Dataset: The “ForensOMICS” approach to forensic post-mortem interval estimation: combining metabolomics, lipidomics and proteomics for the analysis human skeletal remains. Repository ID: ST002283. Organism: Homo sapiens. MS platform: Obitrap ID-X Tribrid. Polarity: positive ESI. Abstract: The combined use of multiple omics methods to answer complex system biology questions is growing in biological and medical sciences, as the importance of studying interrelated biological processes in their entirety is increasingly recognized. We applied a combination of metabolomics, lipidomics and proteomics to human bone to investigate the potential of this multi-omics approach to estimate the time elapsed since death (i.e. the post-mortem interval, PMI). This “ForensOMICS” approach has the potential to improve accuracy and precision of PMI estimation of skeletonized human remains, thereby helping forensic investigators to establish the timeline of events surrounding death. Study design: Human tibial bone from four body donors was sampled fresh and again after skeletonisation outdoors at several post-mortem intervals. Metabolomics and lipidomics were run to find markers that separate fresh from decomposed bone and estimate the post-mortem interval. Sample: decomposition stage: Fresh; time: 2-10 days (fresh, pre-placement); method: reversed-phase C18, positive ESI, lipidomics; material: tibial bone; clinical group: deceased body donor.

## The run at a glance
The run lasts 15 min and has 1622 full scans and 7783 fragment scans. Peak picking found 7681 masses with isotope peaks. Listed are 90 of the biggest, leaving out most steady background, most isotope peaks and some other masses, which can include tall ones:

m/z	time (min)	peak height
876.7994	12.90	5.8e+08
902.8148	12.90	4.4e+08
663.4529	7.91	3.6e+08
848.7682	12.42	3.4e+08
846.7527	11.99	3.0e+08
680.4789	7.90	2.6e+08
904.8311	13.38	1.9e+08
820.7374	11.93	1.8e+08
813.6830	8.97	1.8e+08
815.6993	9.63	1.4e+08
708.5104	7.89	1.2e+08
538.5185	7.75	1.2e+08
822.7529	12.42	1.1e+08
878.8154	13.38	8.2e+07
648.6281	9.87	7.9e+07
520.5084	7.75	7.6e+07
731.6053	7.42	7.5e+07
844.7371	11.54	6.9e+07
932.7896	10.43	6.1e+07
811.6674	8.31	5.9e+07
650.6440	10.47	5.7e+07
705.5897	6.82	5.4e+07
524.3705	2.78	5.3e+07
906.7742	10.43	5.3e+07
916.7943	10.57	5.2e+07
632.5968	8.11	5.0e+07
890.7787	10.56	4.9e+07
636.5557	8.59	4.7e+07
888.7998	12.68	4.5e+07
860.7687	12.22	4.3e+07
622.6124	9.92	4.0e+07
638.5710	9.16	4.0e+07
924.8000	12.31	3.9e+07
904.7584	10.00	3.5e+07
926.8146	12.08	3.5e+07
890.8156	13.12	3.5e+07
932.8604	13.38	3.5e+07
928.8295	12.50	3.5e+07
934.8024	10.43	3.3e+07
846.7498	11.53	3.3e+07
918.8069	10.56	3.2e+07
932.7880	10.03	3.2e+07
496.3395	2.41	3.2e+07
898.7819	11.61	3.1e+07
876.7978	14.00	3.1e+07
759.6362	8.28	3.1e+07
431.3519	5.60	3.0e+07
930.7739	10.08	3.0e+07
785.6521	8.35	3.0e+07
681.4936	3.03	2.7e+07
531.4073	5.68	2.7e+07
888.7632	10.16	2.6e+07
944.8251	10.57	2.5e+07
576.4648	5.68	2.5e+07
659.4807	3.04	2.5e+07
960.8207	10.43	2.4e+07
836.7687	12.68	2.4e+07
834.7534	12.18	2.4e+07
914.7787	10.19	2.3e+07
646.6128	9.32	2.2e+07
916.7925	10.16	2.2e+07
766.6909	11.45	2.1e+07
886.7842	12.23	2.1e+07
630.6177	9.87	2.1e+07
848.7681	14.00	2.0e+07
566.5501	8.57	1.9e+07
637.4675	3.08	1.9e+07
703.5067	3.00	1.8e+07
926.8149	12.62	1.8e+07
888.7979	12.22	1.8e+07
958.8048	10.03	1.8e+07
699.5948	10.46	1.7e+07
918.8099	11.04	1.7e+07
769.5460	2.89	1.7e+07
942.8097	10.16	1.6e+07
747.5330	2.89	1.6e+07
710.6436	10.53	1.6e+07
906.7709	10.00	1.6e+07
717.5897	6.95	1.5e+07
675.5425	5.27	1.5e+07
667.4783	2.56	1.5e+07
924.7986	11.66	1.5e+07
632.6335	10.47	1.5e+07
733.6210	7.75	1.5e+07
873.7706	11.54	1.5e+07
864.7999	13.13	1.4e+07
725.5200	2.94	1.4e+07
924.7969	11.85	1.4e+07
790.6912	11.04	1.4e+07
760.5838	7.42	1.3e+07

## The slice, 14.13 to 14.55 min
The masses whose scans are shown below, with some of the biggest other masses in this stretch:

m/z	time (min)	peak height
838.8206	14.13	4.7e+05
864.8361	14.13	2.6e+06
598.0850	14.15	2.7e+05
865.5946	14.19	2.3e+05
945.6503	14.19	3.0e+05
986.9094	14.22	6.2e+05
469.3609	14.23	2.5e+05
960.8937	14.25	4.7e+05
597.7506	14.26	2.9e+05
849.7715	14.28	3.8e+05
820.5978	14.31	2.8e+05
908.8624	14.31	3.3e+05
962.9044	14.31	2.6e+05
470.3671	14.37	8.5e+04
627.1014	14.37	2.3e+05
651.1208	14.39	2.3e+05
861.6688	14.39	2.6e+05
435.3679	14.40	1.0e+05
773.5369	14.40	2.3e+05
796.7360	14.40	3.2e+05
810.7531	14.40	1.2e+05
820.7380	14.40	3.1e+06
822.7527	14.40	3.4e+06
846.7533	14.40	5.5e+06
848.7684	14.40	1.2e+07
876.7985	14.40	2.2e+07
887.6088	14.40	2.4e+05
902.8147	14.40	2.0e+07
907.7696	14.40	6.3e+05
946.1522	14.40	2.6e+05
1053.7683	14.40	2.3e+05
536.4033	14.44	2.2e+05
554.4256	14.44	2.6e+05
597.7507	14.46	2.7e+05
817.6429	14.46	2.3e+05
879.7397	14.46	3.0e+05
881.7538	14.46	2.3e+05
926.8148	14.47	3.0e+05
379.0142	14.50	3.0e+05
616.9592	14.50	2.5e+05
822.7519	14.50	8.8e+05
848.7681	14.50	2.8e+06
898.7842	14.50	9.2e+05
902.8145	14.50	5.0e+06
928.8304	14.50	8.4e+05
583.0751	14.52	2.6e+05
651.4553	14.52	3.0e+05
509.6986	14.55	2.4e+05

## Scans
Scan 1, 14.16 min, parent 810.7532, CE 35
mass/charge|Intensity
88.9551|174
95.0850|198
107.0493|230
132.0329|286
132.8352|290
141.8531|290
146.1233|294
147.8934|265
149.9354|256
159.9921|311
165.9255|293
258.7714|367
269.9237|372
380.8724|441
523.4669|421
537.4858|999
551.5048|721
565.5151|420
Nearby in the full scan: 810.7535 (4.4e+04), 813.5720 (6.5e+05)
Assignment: Lipid: TG 47:0 (C50H96O6, [M+NH4]+).
Peaks:
95.0850: C7H11+
107.0493: C7H7O+
537.4858: C34H65O4+
565.5151: C36H69O4+

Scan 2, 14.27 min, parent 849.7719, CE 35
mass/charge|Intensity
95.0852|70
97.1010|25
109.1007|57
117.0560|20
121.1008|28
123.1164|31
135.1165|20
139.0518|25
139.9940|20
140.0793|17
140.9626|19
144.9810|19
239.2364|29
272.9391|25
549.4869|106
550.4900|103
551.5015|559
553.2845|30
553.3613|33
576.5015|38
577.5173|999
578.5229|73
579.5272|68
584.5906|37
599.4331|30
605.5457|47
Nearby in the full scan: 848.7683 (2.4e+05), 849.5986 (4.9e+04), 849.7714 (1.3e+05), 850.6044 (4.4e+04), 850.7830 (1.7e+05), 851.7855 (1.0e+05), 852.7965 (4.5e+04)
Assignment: Ion formula probably C53H102NO6+.

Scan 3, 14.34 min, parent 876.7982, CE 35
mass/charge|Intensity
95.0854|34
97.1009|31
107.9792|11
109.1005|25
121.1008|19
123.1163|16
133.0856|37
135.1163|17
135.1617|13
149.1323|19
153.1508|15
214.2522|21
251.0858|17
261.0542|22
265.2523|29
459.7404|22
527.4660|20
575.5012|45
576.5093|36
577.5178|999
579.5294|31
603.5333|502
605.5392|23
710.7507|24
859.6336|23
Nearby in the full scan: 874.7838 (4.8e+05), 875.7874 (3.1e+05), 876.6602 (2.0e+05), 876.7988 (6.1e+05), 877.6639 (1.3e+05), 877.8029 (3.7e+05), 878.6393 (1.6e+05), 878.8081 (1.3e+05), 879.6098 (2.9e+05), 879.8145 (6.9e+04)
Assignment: triacylglycerol; TG 52:2; C55H102O6; [M+NH4]+. Only the total of carbons and double bonds is known.
Peaks:
575.5012: C37H67O4+
577.5178: C37H69O4+
603.5333: C39H71O4+

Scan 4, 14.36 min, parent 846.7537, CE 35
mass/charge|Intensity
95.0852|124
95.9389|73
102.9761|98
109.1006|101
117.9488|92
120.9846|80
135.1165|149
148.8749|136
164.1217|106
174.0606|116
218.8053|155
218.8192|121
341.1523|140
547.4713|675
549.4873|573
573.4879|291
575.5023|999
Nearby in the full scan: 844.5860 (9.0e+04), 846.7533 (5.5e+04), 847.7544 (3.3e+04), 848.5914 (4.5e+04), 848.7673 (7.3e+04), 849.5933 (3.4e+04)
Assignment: Level 3: TG 50:3 | C53H96O6 | [M+NH4]+.
Peaks:
95.0852: C7H11+
109.1006: C8H13+
135.1165: C10H15+
547.4713: C35H63O4+
549.4873: C35H65O4+
573.4879: C37H65O4+
575.5023: C37H67O4+

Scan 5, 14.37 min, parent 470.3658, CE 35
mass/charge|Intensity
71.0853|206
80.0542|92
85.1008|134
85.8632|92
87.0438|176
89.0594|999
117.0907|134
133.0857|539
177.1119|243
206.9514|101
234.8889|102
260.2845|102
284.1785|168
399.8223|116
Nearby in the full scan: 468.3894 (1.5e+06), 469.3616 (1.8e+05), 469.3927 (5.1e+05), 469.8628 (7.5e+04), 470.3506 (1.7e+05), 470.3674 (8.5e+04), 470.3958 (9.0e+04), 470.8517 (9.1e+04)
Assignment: [M+NH4]+ of C23H48O8; a weak lead is CCCCCCCCCOCCOCCOCCOCCOCCOCCOCCO or something close to it. Class: Organooxygen compounds. The spectrum may be mixed.
Peaks:
71.0853: C5H11+
85.1008: C6H13+
87.0438: C4H7O2+
89.0594: C4H9O2+
117.0907: C6H13O2+
177.1119: C8H17O4+
Ranked candidates for C23H48O8 [M+NH4]+:
CCCCCCCCCOCCOCCOCCOCCOCCOCCOCCO, p=0.23
CCC(C)CCCCCOCCOCCOCCOCCOCCOCCOCCO (in silico), p=0.03
CC(C)CCCCCCOCCOCCOCCOCCOCCOCCOCCO (in silico), p=0.03
none of these, p=0.71

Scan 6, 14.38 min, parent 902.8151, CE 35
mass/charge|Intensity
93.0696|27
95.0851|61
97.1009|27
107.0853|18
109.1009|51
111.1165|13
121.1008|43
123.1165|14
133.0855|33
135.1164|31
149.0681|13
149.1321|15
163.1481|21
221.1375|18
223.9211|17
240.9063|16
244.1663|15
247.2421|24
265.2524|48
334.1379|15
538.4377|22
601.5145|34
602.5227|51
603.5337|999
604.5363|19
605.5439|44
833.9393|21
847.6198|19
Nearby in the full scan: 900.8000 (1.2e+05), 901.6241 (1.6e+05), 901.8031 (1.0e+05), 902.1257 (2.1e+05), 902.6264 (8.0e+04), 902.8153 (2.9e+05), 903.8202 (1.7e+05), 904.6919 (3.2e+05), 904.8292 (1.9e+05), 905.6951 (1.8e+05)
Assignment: [M+NH4]+ of TG 54:3, C57H104O6 (rule-based lipid annotation).
Peaks:
95.0851: C7H11+
109.1009: C8H13+
121.1008: C9H13+
265.2524: C18H33O+
603.5337: C39H71O4+

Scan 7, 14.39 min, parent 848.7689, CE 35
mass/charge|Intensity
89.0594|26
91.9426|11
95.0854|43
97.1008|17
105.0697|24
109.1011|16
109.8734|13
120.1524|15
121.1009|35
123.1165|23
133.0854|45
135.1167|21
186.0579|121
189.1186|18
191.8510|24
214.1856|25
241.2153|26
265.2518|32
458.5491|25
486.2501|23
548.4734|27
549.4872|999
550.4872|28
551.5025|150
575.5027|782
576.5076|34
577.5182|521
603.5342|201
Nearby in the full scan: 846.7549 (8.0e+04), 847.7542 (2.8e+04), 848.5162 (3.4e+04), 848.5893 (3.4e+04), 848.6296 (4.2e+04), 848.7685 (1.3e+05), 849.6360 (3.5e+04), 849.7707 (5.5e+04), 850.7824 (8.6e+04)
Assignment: Level 3: TG 50:2 | C53H98O6 | [M+NH4]+. Only the total of carbons and double bonds is known.
Peaks:
95.0854: C7H11+
549.4872: C35H65O4+
551.5025: C35H67O4+
575.5027: C37H67O4+
577.5182: C37H69O4+
603.5342: C39H71O4+

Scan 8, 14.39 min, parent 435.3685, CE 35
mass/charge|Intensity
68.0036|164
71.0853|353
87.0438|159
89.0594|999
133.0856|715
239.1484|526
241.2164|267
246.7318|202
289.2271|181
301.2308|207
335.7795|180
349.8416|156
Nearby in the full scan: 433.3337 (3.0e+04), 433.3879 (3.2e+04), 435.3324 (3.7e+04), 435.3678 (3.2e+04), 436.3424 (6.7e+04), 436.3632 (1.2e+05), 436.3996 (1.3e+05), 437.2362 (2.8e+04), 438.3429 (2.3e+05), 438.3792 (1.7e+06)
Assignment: Fragments with one fitting formula: 89.0594 C4H9O2+, 87.0438 C4H7O2+, 71.0853 C5H11+. Formula candidates: C24H51O6+, score 0.16. The spectrum may be mixed.

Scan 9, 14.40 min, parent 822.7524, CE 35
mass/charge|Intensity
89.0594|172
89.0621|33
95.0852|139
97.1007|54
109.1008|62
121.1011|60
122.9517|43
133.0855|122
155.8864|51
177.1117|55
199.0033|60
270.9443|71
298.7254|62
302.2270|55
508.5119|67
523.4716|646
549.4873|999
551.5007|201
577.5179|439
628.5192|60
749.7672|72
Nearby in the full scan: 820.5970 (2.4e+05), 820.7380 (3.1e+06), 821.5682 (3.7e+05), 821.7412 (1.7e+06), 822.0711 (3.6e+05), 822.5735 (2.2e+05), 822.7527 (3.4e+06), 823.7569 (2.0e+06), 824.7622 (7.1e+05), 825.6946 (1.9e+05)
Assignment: Level 3: TG 48:1 | C51H96O6 | [M+NH4]+.
Peaks:
95.0852: C7H11+
97.1007: C7H13+
109.1008: C8H13+
121.1011: C9H13+
523.4716: C33H63O4+
549.4873: C35H65O4+
551.5007: C35H67O4+
577.5179: C37H69O4+

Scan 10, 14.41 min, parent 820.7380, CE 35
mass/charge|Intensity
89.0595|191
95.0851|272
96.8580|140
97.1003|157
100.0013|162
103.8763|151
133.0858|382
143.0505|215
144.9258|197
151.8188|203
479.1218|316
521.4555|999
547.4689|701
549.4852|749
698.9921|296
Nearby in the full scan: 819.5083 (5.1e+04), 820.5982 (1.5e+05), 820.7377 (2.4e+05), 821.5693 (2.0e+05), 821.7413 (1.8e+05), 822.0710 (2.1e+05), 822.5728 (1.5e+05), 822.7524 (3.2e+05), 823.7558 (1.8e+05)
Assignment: [M+NH4]+ of TG 48:2, C51H94O6 (rule-based lipid annotation).
Peaks:
95.0851: C7H11+
97.1003: C7H13+
521.4555: C33H61O4+
547.4689: C35H63O4+
549.4852: C35H65O4+

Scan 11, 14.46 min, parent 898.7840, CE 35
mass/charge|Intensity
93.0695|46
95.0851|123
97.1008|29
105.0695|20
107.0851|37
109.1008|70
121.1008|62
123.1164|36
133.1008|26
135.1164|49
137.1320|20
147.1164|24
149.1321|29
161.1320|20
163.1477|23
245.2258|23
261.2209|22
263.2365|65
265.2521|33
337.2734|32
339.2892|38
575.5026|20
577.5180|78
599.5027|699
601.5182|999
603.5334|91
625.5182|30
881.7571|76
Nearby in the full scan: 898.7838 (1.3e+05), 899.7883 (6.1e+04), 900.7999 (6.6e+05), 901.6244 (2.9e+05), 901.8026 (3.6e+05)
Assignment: Ion formula C55H105NNaO6+; adduct and structure open. This ion alone may not settle the call.
Peaks:
93.0695: C7H9+
95.0851: C7H11+
109.1008: C8H13+
121.1008: C9H13+
135.1164: C10H15+
263.2365: C18H31O+
577.5180: C37H69O4+
601.5182: C39H69O4+
603.5334: C39H71O4+
881.7571: C55H102NaO6+ (loss of NH3)

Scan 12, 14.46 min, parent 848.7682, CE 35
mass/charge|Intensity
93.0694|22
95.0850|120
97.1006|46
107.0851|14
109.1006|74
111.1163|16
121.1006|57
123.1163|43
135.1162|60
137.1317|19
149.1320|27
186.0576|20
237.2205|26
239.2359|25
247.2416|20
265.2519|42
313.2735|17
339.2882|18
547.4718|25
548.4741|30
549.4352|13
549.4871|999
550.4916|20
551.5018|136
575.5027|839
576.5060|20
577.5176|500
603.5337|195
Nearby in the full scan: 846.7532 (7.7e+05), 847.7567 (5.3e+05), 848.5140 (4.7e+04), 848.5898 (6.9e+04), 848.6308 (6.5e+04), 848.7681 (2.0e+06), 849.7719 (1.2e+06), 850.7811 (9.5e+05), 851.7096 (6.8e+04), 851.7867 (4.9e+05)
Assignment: [M+NH4]+ of TG 50:2, C53H98O6 (rule-based lipid annotation).
Peaks:
95.0850: C7H11+
97.1006: C7H13+
109.1006: C8H13+
121.1006: C9H13+
123.1163: C9H15+
135.1162: C10H15+
265.2519: C18H33O+
549.4871: C35H65O4+
551.5018: C35H67O4+
575.5027: C37H67O4+
577.5176: C37H69O4+
603.5337: C39H71O4+

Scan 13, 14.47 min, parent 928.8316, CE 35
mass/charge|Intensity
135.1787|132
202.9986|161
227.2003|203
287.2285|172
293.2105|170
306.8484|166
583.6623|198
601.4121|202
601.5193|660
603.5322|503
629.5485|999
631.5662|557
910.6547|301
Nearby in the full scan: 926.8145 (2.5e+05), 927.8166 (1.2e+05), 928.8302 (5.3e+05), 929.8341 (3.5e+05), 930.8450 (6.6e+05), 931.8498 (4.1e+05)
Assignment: Level 3: TG 56:4 | C59H106O6 | [M+NH4]+.
Peaks:
227.2003: C14H27O2+
293.2105: C18H29O3+
601.5193: C39H69O4+
603.5322: C39H71O4+
629.5485: C41H73O4+
631.5662: C41H75O4+

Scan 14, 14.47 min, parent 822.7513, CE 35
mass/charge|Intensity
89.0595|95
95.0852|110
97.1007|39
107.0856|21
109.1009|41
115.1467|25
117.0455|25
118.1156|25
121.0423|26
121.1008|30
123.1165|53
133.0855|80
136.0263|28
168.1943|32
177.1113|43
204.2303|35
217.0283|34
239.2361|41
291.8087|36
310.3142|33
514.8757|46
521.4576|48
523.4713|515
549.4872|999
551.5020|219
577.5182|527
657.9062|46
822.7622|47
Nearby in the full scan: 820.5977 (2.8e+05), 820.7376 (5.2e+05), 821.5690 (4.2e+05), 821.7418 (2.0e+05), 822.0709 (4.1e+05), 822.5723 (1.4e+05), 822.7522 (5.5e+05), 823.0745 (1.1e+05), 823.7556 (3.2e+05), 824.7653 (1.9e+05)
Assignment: triacylglycerol; TG 48:1; C51H96O6; [M+NH4]+.
Peaks:
95.0852: C7H11+
109.1009: C8H13+
123.1165: C9H15+
239.2361: C16H31O+
523.4713: C33H63O4+
549.4872: C35H65O4+
551.5020: C35H67O4+
577.5182: C37H69O4+

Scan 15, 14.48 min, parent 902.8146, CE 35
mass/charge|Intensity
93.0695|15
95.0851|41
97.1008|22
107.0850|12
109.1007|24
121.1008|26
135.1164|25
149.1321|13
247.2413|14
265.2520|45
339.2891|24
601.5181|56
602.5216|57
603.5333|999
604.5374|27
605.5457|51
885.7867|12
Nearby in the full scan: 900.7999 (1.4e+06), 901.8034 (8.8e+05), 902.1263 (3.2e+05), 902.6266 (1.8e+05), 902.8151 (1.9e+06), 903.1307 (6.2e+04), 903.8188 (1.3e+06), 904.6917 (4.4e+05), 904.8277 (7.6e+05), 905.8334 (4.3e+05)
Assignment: Lipid: TG 54:3 (C57H104O6, [M+NH4]+). Only the total of carbons and double bonds is known.
Peaks:
95.0851: C7H11+
265.2520: C18H33O+
601.5181: C39H69O4+
603.5333: C39H71O4+

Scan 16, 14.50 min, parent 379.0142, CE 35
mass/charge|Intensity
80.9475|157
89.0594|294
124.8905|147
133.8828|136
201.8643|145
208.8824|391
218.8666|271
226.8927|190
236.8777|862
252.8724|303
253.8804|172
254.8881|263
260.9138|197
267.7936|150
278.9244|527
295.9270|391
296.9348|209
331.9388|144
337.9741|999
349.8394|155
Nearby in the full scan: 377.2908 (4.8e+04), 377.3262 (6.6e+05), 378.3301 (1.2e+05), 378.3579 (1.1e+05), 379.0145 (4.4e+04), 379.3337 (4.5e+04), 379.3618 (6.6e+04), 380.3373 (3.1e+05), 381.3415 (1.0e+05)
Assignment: Reads as inorganic or metal-containing ion. The spectrum may be mixed.

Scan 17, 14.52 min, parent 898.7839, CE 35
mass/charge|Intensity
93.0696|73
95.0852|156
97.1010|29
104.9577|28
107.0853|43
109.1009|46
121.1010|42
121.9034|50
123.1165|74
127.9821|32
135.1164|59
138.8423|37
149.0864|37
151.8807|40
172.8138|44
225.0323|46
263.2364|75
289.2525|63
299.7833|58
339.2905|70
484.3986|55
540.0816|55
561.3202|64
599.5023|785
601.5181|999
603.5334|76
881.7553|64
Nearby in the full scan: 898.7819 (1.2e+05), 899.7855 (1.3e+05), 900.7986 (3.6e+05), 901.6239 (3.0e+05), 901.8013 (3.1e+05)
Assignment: Likely formula C57H100O6 ([M+NH4]+, ion C57H104NO6+). Class: Glycerolipids.
Peaks:
93.0696: C7H9+
95.0852: C7H11+
107.0853: C8H11+
109.1009: C8H13+
121.1010: C9H13+
123.1165: C9H15+
135.1164: C10H15+
263.2364: C18H31O+
289.2525: C20H33O+
484.3986: C28H54NO5+
599.5023: C39H67O4+
601.5181: C39H69O4+
603.5334: C39H71O4+
881.7553: C57H101O6+ (loss of NH3)

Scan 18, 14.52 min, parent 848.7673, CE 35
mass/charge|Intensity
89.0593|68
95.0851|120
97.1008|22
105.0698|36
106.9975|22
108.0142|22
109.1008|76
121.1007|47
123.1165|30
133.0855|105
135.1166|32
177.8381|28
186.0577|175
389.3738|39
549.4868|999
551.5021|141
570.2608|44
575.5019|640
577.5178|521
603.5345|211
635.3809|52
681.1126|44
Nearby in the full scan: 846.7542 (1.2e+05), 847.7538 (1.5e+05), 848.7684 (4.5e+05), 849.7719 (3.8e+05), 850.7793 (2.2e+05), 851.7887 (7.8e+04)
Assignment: triacylglycerol; TG 50:2; C53H98O6; [M+NH4]+. Sum composition; the individual chains are not resolved.
Peaks:
95.0851: C7H11+
109.1008: C8H13+
121.1007: C9H13+
549.4868: C35H65O4+
551.5021: C35H67O4+
575.5019: C37H67O4+
577.5178: C37H69O4+
603.5345: C39H71O4+

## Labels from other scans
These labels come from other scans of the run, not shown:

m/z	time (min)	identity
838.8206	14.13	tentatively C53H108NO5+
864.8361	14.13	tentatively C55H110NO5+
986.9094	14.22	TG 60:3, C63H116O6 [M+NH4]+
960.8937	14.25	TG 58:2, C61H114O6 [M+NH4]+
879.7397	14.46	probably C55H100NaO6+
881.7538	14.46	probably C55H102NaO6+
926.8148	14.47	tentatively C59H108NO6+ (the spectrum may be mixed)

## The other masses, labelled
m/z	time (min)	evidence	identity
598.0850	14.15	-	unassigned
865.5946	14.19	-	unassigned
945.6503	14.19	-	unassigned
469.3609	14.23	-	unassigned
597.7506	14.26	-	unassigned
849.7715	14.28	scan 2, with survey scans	probably an isotope peak of 848.7679
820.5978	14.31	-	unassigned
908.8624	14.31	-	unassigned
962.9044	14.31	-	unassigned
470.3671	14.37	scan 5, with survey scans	probably an isotope peak of 469.3609, and not the ion that its scan alone suggests
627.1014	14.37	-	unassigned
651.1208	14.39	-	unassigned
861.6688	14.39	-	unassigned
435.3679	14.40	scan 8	unassigned
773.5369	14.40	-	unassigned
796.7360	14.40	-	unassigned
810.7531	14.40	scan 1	TG 47:0, C50H96O6 [M+NH4]+
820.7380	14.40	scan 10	TG 48:2, C51H94O6 [M+NH4]+
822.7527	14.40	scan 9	TG 48:1, C51H96O6 [M+NH4]+
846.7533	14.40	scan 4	TG 50:3, C53H96O6 [M+NH4]+
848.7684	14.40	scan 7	TG 50:2, C53H98O6 [M+NH4]+
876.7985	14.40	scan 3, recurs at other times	TG 52:2, C55H102O6 [M+NH4]+ (perhaps background, or a peak's tail)
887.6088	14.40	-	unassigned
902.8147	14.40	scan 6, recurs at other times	TG 54:3, C57H104O6 [M+NH4]+ (perhaps background, or a peak's tail)
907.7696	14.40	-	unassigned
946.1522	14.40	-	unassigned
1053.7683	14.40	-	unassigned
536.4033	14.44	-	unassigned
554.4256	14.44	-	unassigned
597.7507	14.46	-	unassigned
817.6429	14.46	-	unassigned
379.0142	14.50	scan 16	probably an inorganic or metal-containing ion
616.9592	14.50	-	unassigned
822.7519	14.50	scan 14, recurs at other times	TG 48:1, C51H96O6 [M+NH4]+ (perhaps background, or a peak's tail)
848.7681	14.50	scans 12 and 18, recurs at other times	TG 50:2, C53H98O6 [M+NH4]+ (perhaps background, or a peak's tail)
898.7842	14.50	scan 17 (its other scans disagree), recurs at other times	probably C57H100O6 [M+NH4]+ (perhaps background, or a peak's tail)
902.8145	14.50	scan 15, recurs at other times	TG 54:3, C57H104O6 [M+NH4]+ (perhaps background, or a peak's tail)
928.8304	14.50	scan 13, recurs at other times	TG 56:4, C59H106O6 [M+NH4]+ (perhaps background, or a peak's tail)
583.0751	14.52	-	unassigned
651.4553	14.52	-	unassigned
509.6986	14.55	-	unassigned